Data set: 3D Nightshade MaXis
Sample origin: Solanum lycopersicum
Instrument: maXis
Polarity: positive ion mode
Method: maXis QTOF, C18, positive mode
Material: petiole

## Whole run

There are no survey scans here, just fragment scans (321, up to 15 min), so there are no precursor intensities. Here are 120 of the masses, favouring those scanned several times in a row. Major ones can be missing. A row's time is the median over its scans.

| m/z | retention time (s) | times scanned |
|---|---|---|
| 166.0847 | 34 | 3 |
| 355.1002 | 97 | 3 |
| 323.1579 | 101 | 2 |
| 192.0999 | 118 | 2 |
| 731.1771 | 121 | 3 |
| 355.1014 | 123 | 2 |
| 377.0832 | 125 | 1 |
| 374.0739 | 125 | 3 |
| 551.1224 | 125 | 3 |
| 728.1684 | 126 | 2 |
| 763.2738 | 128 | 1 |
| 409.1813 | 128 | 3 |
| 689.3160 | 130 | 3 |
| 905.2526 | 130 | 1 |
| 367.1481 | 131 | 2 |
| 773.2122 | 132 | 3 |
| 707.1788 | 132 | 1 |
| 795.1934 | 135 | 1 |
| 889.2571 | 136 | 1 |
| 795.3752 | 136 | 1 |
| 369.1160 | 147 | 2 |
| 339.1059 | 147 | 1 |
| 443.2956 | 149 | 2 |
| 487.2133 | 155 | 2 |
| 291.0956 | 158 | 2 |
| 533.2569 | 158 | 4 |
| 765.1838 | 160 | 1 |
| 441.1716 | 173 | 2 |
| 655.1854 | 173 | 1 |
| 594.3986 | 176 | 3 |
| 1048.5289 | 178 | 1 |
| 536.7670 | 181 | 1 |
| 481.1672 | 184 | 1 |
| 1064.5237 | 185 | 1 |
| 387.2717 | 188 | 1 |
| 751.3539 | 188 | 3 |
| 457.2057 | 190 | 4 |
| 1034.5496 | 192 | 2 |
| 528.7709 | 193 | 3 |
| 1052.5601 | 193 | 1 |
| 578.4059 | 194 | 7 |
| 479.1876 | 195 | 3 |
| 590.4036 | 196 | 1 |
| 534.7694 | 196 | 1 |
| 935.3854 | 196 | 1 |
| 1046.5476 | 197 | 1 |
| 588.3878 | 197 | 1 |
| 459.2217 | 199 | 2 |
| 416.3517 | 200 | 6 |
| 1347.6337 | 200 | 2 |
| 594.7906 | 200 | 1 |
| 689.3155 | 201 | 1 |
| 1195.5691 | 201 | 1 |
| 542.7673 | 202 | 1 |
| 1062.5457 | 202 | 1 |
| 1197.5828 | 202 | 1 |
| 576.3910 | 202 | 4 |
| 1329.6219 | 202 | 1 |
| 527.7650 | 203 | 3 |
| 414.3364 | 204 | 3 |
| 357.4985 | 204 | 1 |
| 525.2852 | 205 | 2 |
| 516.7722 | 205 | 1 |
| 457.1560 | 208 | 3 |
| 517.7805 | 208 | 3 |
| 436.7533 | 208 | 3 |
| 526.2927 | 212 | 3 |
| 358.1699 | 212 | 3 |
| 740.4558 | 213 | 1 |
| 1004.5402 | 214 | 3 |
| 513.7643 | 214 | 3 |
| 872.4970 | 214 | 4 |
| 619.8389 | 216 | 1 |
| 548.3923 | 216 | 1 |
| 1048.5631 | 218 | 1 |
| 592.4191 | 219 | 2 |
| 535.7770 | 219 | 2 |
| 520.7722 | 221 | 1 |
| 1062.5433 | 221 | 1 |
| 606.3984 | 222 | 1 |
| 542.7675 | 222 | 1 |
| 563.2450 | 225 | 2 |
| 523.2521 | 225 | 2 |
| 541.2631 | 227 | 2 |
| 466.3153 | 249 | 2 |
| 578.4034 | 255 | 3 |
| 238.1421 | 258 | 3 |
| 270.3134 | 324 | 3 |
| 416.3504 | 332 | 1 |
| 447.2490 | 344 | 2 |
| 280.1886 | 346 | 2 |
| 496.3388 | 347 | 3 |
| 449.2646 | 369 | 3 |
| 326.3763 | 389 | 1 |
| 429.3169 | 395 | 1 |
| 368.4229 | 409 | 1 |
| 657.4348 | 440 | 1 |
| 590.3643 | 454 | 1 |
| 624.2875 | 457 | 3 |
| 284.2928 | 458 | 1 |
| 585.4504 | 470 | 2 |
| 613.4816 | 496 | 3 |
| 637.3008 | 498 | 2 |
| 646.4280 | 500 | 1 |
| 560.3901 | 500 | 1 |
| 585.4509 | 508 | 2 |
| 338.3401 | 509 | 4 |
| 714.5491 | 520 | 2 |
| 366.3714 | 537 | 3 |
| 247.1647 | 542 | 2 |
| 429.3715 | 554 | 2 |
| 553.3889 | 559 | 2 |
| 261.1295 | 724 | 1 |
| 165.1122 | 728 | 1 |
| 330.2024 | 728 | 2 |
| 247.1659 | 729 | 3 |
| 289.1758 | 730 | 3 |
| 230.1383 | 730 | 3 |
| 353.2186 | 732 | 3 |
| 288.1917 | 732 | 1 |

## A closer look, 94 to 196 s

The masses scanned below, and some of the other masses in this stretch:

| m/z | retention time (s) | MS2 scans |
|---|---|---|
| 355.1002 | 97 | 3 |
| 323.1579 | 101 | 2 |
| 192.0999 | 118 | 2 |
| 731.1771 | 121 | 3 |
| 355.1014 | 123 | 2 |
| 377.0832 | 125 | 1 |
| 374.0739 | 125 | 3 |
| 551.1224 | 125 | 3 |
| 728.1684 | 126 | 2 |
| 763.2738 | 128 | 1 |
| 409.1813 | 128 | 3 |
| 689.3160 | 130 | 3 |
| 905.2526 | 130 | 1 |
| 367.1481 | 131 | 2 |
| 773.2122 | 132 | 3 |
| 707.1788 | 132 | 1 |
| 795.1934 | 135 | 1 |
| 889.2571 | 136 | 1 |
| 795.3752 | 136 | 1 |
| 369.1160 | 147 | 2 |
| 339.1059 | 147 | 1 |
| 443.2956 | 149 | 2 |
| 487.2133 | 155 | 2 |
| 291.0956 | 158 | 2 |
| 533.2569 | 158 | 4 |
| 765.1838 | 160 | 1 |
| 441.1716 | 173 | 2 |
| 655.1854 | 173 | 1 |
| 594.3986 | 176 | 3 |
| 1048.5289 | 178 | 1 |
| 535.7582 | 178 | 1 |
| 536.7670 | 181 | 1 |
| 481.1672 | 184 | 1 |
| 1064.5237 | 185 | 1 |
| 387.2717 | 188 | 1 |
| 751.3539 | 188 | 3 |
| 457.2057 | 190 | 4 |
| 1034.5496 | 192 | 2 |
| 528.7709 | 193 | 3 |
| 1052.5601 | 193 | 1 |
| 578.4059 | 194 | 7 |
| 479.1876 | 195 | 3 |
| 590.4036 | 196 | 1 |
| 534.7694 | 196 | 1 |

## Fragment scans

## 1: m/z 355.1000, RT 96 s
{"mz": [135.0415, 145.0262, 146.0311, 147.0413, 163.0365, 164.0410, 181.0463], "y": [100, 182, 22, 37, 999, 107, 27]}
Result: [M+H]+ of C16H18O9, probably Chlorogenic Acid, O=C(C=Cc1ccc(O)c(O)c1)OC1CC(O)(C(=O)O)CC(O)C1O. Confidence 0.87. Class: Cinnamic acids and derivatives.
Annotated peaks: 163.0365 C9H7O3+ caffeoyl acylium; 145.0262 C9H5O2+
Ranked candidates for C16H18O9 [M+H]+: 87% Chlorogenic Acid, O=C(C=Cc1ccc(O)c(O)c1)OC1CC(O)(C(=O)O)CC(O)C1O; 4% Cryptochlorogenic acid, O=C(C=Cc1ccc(O)c(O)c1)OC1C(O)CC(O)(C(=O)O)CC1O; 9% other

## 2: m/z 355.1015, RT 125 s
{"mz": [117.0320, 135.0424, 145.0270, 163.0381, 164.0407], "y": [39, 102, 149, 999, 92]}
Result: Neutral formula C16H18O9 ([M+H]+); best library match Chlorogenic Acid, SMILES O=C(C=Cc1ccc(O)c(O)c1)OC1CC(O)(C(=O)O)CC(O)C1O. Ambiguous: Cryptochlorogenic acid (O=C(C=Cc1ccc(O)c(O)c1)OC1C(O)CC(O)(C(=O)O)CC1O) fits too.
Annotated peaks: 163.0381 C9H7O3+; 145.0270 C9H5O2+; 135.0424 C8H7O2+; 117.0320 C8H5O+

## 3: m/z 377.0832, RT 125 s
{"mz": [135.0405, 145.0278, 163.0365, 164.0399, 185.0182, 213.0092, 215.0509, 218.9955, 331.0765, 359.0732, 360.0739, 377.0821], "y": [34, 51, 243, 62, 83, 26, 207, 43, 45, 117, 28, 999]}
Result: Elutes with scan 2, and together they fit one molecule, C16H18O9, as [M+H]+ there and [M+Na]+ here. [M+Na]+ of C16H18O9, probably Chlorogenic Acid, O=C(C=Cc1ccc(O)c(O)c1)OC1CC(O)(C(=O)O)CC(O)C1O. Confidence 0.71. Class: Organooxygen compounds.
Annotated peaks: 377.0821 C16H18NaO9+ precursor; 331.0765 C15H16NaO7+; 215.0509 C7H12NaO6+; 185.0182 C9H6NaO3+; 163.0365 C9H7O3+ caffeoyl acylium; 145.0278 C9H5O2+; 135.0405 C6H8NaO2+
Ranked candidates for C16H18O9 [M+Na]+: 71% Chlorogenic Acid, O=C(C=Cc1ccc(O)c(O)c1)OC1CC(O)(C(=O)O)CC(O)C1O; 5% Cryptochlorogenic acid, O=C(C=Cc1ccc(O)c(O)c1)OC1C(O)CC(O)(C(=O)O)CC1O; 3% 1-Caffeoylquinic acid, O=C(C=Cc1ccc(O)c(O)c1)OC1(C(=O)O)CC(O)C(O)C(O)C1; 21% other

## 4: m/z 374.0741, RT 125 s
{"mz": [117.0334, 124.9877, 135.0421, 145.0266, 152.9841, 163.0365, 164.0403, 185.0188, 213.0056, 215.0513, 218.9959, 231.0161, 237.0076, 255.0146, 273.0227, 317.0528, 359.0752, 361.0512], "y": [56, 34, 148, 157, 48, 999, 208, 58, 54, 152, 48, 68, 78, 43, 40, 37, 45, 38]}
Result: Tentative formulas, best first: C13H17N3O8P+ 0.53. If right, neutral C13H16N3O8P, [M+H]+. Assuming C13H17N3O8P+: assigned product ions: 255.0146 C9H8N2O5P+, 231.0161 C7H8N2O5P+, 145.0266 C9H5O2+, 135.0421 C8H7O2+, 117.0334 C8H5O+. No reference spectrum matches.

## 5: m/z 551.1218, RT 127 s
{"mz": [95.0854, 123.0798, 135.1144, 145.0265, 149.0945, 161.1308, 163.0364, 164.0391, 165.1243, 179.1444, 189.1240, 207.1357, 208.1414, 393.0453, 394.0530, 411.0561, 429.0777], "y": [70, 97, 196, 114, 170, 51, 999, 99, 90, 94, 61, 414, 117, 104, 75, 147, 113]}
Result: Fragments with one fitting formula: 161.1308 C12H17+, 123.0798 C8H11O+, 95.0854 C7H11+. No confident formula. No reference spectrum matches.

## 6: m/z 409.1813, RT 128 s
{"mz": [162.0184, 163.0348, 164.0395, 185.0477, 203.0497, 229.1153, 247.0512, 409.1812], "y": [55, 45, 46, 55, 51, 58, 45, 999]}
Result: Best ion formula, uncertain: C19H30NaO8+. This scan alone may not settle the call.

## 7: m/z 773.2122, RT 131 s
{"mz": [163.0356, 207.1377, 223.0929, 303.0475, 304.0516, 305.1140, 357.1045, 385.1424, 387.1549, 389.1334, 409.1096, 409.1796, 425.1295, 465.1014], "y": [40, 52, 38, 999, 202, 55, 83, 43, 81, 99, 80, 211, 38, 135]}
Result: [M+H]+ of C33H40O21; a weak lead is CC1OC(OCC2OC(Oc3cc(O)c4c(=O)c(OC5OC(CO)C(O)C(O)C5O)c(-c5ccc(O)c(O)c5)oc4c3)C(O)C(O)C2O)C(O)C(O)C1O or something close to it. Confidence 0.52. Class: Flavonoids.
Annotated peaks: 409.1796 C21H29O8+; 409.1096 C19H21O10+; 389.1334 C24H21O5+; 387.1549 C25H23O4+; 385.1424 C25H21O4+; 305.1140 C20H17O3+; 303.0475 C15H11O7+

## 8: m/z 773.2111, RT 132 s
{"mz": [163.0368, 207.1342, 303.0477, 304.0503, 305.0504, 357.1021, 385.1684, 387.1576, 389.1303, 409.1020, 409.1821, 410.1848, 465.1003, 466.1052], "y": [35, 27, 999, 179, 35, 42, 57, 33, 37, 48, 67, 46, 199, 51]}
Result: [M+H]+ of C33H40O21; a weak lead is CC1OC(OCC2OC(Oc3cc(O)c4c(=O)c(OC5OC(CO)C(O)C(O)C5O)c(-c5ccc(O)c(O)c5)oc4c3)C(O)C(O)C2O)C(O)C(O)C1O or something close to it. Confidence 0.53. Class: Flavonoids.
Annotated peaks: 465.1003 C21H21O12+; 409.1821 C21H29O8+; 409.1020 C26H17O5+; 385.1684 C15H29O11+; 303.0477 C15H11O7+

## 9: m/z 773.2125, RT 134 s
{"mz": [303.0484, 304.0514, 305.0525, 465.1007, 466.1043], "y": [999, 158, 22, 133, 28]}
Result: [M+H]+ of C33H40O21; a weak lead is CC1OC(OCC2OC(Oc3cc(O)c4c(=O)c(OC5OC(CO)C(O)C(O)C5O)c(-c5ccc(O)c(O)c5)oc4c3)C(O)C(O)C2O)C(O)C(O)C1O or something close to it. Confidence 0.53. Class: Flavonoids.
Annotated peaks: 465.1007 C21H21O12+; 303.0484 C15H11O7+

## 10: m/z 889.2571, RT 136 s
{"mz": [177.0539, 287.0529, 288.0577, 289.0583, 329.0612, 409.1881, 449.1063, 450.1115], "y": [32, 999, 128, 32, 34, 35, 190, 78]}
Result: [M+H]+ of C38H48O24; a weak lead is CC1OC(OCC2OC(Oc3c(-c4ccc(O)cc4)oc4cc(OC5OC(CO)C(O)C(O)C5O)cc(O)c4c3=O)C(OC3OCC(O)C(O)C3O)C(O)C2O)C(O)C(O)C1O or something close to it. Confidence 0.52. Class: Flavonoids.
Annotated peaks: 449.1063 C21H21O11+; 287.0529 C15H11O6+

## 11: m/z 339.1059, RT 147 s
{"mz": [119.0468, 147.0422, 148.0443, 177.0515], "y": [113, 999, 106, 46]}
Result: [M+H]+ of C16H18O8; best candidate, uncertain: O=C(C=Cc1ccc(O)cc1)OC1CC(O)(C(=O)O)CC(O)C1O. Confidence 0.51.
Annotated peaks: 147.0422 C9H7O2+
Ranked candidates for C16H18O8 [M+H]+: 51% O=C(C=Cc1ccc(O)cc1)OC1CC(O)(C(=O)O)CC(O)C1O; 12% 4-P-Coumaroylquinic acid, O=C(C=Cc1ccc(O)cc1)OC1C(O)CC(O)(C(=O)O)CC1O; 37% other

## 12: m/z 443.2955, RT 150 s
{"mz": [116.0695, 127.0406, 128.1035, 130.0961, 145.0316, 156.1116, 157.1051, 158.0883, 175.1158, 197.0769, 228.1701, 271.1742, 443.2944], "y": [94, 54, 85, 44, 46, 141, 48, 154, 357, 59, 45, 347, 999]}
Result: Likely formula C20H38N6O5 ([M+H]+, ion C20H39N6O5+). Confidence 0.97.
Annotated peaks: 443.2944 C20H39N6O5+ precursor; 271.1742 C12H23N4O3+; 197.0769 C6H9N6O2+; 156.1116 C7H14N3O+; 130.0961 C5H12N3O+; 127.0406 C9H5N+•; 116.0695 C5H10NO2+

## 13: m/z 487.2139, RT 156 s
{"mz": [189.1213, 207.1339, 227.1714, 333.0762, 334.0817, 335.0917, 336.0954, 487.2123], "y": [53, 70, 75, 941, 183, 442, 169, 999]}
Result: Likely formula C21H36O11 ([M+Na]+, ion C21H36NaO11+). Confidence 0.95. Class: Fatty Acyls.
Annotated peaks: 487.2123 C21H36NaO11+ precursor; 335.0917 C11H20NaO10+; 333.0762 C11H18NaO10+; 207.1339 C11H20NaO2+
Ranked candidates for C21H36O11 [M+Na]+: 14% C=CC(C)(CCC=C(C)CO)OC1OC(COC2OCC(O)C(O)C2O)C(O)C(O)C1O; 5% C=CC(C)(CCC=C(C)CO)OC1OC(COC2OCC(O)(CO)C2O)C(O)C(O)C1O; 81% other

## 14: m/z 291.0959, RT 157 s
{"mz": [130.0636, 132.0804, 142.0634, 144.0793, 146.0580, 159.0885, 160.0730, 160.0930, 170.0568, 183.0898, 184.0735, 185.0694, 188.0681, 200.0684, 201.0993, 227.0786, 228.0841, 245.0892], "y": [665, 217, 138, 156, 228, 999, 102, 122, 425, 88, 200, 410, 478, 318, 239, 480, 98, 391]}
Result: The ion is C14H15N2O5+. Confidence 1.00. Class: Carboxylic acids and derivatives.
Annotated peaks: 245.0892 C13H13N2O3+; 227.0786 C13H11N2O2+; 201.0993 C12H13N2O+; 200.0684 C12H10NO2+; 188.0681 C11H10NO2+; 185.0694 C11H9N2O+; 183.0898 C12H11N2+; 170.0568 C8H10O4+•; 146.0580 C9H8NO+; 144.0793 C10H10N+; 142.0634 C10H8N+; 132.0804 C9H10N+; 130.0636 C9H8N+

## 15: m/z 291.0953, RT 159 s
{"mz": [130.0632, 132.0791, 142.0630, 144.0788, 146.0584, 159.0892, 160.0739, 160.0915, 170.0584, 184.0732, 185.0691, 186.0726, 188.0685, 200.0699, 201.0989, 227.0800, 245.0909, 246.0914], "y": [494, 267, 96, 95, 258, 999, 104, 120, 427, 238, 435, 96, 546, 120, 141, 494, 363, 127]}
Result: [M+H]+ of C14H14N2O5; best candidate, uncertain: Malonyltryptophan, O=C(O)CC(=O)NC(Cc1c[nH]c2ccccc12)C(=O)O. Confidence 0.67. Class: Carboxylic acids and derivatives.
Annotated peaks: 245.0909 C13H13N2O3+; 227.0800 C13H11N2O2+; 200.0699 C12H10NO2+; 188.0685 C11H10NO2+; 185.0691 C11H9N2O+; 170.0584 C11H8NO+; 160.0739 C10H10NO+; 159.0892 C10H11N2+; 146.0584 C9H8NO+; 144.0788 C10H10N+; 142.0630 C10H8N+; 132.0791 C9H10N+; 130.0632 C9H8N+
Ranked candidates for C14H14N2O5 [M+H]+: 67% Malonyltryptophan, O=C(O)CC(=O)NC(Cc1c[nH]c2ccccc12)C(=O)O; 33% other

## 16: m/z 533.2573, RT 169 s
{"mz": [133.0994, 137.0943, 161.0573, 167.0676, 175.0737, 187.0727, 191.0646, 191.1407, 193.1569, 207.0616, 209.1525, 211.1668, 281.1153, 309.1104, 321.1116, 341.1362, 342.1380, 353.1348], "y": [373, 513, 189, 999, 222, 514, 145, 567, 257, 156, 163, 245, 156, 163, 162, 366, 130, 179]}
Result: Best ion formula, uncertain: C25H41O12+. Confidence 0.80.
Annotated peaks: 281.1153 C18H17O3+; 211.1668 C13H23O2+; 209.1525 C13H21O2+; 193.1569 C13H21O+; 191.1407 C13H19O+; 187.0727 C12H11O2+; 175.0737 C11H11O2+; 161.0573 C10H9O2+; 137.0943 C9H13O+; 133.0994 C10H13+
Ranked candidates for C25H40O12 [M+H]+: 15% CC1=CC(=O)CC(C)(C)C1C=CC(C)OC1OC(CO)C(O)C(O)C1OC1OC(CO)C(O)C(O)C1O; 12% CC1=CC(=O)CC(C)(C)C1C=CC(C)OC1OC(COC2OC(CO)C(O)C(O)C2O)C(O)C(O)C1O; 9% CC(=O)C=CC1=C(C)CC(OC2OC(COC3OC(CO)C(O)C(O)C3O)C(O)C(O)C2O)CC1(C)C; 64% other

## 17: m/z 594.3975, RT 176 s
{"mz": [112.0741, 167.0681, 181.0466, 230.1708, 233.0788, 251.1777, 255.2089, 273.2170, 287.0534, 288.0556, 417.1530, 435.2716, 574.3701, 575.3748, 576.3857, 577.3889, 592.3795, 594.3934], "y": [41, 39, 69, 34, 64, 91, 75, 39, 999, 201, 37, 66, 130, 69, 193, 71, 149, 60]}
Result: Likely formula C33H55NO8 ([M+H]+, ion C33H56NO8+). Confidence 0.87. Class: Steroids and steroid derivatives. This scan alone may not settle the call.
Annotated peaks: 594.3934 C33H56NO8+ precursor; 576.3857 C33H54NO7+; 435.2716 C25H39O6+; 287.0534 C15H11O6+; 255.2089 C19H27+; 251.1777 C19H23+; 233.0788 C13H13O4+; 112.0741 C6H10NO+
Ranked candidates for C33H55NO8 [M+H]+: 16% CC1CNC2(OC3CC4C5CCC6CC(OC7OC(CO)C(O)C(O)C7O)CCC6(C)C5CCC4(C)C3C2C)C(O)C1 (in silico); 84% other

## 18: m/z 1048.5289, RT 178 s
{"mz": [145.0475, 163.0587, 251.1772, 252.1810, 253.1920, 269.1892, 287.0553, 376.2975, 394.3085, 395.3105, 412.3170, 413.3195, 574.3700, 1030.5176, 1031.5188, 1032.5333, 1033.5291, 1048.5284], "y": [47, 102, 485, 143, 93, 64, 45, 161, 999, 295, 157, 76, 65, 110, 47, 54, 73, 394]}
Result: Likely formula C50H81NO22 ([M+H]+, ion C50H82NO22+). Confidence 0.84. Class: Steroids and steroid derivatives.
Annotated peaks: 1048.5284 C50H82NO22+ precursor; 1030.5176 C50H80NO21+; 412.3170 C27H42NO2+; 394.3085 C27H40NO+; 376.2975 C27H38N+; 269.1892 C19H25O+; 253.1920 C19H25+; 251.1772 C19H23+; 163.0587 C6H11O5+; 145.0475 C6H9O4+

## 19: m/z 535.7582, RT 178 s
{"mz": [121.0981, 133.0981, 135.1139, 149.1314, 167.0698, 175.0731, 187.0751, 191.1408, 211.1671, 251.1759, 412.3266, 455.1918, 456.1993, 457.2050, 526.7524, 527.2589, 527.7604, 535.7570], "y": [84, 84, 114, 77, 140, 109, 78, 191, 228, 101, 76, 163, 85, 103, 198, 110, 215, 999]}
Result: Fragments with one fitting formula: 149.1314 C11H17+. No confident formula. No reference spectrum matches.

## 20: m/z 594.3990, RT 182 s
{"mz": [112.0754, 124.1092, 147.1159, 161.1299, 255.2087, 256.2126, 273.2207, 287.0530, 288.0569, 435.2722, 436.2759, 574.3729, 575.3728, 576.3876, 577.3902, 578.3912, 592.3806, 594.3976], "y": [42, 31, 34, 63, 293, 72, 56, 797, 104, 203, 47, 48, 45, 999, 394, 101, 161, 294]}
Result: Best ion formula, uncertain: C33H56NO8+. Confidence 0.85. Class: Steroids and steroid derivatives.
Annotated peaks: 594.3976 C33H56NO8+ precursor; 576.3876 C33H54NO7+; 435.2722 C25H39O6+; 287.0530 C15H11O6+; 273.2207 C19H29O+; 255.2087 C19H27+; 112.0754 C6H10NO+

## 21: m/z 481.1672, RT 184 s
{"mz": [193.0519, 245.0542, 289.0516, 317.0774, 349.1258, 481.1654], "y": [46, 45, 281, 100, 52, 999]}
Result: Best ion formula, uncertain: C21H30NaO11+. Confidence 0.71.
Annotated peaks: 481.1654 C21H30NaO11+ precursor; 349.1258 C18H21O7+

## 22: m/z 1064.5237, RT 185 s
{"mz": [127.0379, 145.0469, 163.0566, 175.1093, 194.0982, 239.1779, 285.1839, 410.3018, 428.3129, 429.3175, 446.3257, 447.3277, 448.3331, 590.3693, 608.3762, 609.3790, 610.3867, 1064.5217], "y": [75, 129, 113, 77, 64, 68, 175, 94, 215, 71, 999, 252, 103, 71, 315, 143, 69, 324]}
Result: Likely formula C50H81NO23 ([M+H]+, ion C50H82NO23+).

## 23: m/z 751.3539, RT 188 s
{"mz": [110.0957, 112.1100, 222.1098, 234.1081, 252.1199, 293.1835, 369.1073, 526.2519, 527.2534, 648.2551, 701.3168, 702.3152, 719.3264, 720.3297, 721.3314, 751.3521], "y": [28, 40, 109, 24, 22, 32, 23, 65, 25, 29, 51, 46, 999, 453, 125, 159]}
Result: Mass differences fit CH4O to 719.3264. Tentative formulas, best first: C44H51N2O9+ 0.09. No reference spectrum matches.

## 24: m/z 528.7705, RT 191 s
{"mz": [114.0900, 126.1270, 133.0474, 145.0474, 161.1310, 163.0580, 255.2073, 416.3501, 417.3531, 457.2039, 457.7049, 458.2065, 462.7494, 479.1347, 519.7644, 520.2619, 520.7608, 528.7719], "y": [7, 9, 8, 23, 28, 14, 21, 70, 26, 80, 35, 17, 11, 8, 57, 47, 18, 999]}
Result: Fragments with one fitting formula: 161.1310 C12H17+, 126.1270 C8H16N+. No confident formula. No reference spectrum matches.

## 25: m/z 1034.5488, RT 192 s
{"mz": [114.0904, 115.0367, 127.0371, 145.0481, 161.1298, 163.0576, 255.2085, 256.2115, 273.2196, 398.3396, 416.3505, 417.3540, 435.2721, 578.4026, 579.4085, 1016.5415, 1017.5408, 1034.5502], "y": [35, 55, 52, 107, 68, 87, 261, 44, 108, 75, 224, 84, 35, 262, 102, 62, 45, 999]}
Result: The ion is C50H84NO21+. Confidence 1.00. Class: Steroids and steroid derivatives.
Annotated peaks: 1034.5502 C50H84NO21+ precursor; 1017.5408 C50H83NO20+•; 578.4026 C33H56NO7+; 435.2721 C25H39O6+; 416.3505 C27H46NO2+; 398.3396 C27H44NO+; 273.2196 C19H29O+; 255.2085 C19H27+; 163.0576 C6H11O5+; 145.0481 C6H9O4+; 127.0371 C6H7O3+; 114.0904 C6H12NO+

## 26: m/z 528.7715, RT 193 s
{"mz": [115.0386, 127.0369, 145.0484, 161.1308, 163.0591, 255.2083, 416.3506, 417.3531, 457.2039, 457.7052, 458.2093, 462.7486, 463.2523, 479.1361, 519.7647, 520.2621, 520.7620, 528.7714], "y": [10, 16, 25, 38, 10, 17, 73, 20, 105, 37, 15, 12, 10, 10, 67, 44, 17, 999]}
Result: Fragments with one fitting formula: 161.1308 C12H17+, 115.0386 C5H7O3+. No confident formula. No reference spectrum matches.

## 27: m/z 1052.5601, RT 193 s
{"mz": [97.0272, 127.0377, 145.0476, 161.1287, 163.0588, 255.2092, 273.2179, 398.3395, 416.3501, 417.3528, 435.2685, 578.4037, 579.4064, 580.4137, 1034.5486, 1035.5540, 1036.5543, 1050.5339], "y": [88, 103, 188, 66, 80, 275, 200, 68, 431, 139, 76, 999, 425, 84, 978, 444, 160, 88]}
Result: The ion is C50H86NO22+. Confidence 0.99. Class: Steroids and steroid derivatives.
Annotated peaks: 1034.5486 C50H84NO21+; 580.4137 C33H58NO7+; 435.2685 C25H39O6+; 416.3501 C27H46NO2+; 398.3395 C27H44NO+; 273.2179 C19H29O+; 255.2092 C19H27+; 163.0588 C6H11O5+; 145.0476 C6H9O4+; 127.0377 C6H7O3+; 97.0272 C5H5O2+

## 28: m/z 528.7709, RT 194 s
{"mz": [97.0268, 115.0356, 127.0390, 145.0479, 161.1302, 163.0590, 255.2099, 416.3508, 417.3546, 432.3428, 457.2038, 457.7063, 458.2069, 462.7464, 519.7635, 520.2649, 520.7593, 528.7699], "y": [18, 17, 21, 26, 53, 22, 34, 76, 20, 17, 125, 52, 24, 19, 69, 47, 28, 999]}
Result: No confident formula. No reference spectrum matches.

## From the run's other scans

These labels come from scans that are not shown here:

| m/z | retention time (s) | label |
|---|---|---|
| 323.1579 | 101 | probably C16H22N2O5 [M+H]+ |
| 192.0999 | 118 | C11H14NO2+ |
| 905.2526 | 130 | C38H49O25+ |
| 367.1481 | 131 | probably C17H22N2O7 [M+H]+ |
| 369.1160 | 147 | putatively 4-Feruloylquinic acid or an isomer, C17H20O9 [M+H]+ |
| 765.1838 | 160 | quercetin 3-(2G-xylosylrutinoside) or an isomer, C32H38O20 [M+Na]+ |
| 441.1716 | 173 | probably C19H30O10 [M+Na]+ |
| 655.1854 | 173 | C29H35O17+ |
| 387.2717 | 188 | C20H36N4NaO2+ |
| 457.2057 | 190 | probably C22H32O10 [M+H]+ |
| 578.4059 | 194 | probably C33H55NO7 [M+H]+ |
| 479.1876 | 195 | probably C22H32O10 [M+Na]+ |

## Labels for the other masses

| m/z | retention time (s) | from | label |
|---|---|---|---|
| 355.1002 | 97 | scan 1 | likely Chlorogenic Acid, C16H18O9 [M+H]+ |
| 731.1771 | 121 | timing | probably [2M+Na]+ of the molecule that gives 355.1014 (putatively Chlorogenic Acid or an isomer) |
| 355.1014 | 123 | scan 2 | putatively Chlorogenic Acid or an isomer, C16H18O9 [M+H]+ |
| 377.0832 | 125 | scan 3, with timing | probably [M+Na]+ of the molecule that gives 355.1014 (putatively Chlorogenic Acid or an isomer) |
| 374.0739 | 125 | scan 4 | unassigned |
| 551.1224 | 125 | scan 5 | unassigned |
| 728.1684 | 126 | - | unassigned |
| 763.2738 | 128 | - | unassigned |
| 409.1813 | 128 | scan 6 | tentatively C19H30NaO8+ |
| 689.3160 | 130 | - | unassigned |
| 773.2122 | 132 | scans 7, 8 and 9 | tentatively CC1OC(OCC2OC(Oc3cc(O)c4c(=O)c(OC5OC(CO)C(O)C(O)C5O)c(-c5ccc(O)c(O)c5)oc4c3)C(O)C(O)C2O)C(O)C(O)C1O or an isomer, C33H40O21 [M+H]+ |
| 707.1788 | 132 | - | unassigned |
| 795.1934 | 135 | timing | probably [M+Na]+ of the molecule that gives 773.2122 (C33H40O21) |
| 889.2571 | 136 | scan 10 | tentatively CC1OC(OCC2OC(Oc3c(-c4ccc(O)cc4)oc4cc(OC5OC(CO)C(O)C(O)C5O)cc(O)c4c3=O)C(OC3OCC(O)C(O)C3O)C(O)C2O)C(O)C(O)C1O or an isomer, C38H48O24 [M+H]+ |
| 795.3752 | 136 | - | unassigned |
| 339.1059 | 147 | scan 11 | tentatively O=C(C=Cc1ccc(O)cc1)OC1CC(O)(C(=O)O)CC(O)C1O, C16H18O8 [M+H]+ |
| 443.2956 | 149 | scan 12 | probably C20H38N6O5 [M+H]+ |
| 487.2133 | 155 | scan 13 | probably C21H36O11 [M+Na]+ |
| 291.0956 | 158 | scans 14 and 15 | tentatively Malonyltryptophan, C14H14N2O5 [M+H]+ |
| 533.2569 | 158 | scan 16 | tentatively C25H41O12+ |
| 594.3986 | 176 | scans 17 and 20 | probably C33H55NO8 [M+H]+ |
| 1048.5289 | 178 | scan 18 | probably C50H81NO22 [M+H]+ |
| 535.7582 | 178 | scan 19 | unassigned |
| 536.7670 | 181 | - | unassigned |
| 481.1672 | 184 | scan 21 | tentatively C21H30NaO11+ |
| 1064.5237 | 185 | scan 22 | probably C50H81NO23 [M+H]+ |
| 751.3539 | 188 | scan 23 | unassigned |
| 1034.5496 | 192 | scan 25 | C50H84NO21+ |
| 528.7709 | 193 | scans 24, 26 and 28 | unassigned |
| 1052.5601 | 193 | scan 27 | C50H86NO22+ |
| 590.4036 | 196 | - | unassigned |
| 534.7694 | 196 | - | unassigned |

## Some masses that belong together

- At 123 s, 3 masses probably come from one molecule, putatively Chlorogenic Acid or an isomer (C16H18O9): 355.1014 [M+H]+, 377.0832 [M+Na]+ and 731.1771 [2M+Na]+.
- At 132 s, 2 masses probably come from one molecule, tentatively CC1OC(OCC2OC(Oc3cc(O)c4c(=O)c(OC5OC(CO)C(O)C(O)C5O)c(-c5ccc(O)c(O)c5)oc4c3)C(O)C(O)C2O)C(O)C(O)C1O or an isomer (C33H40O21): 773.2122 [M+H]+ and 795.1934 [M+Na]+.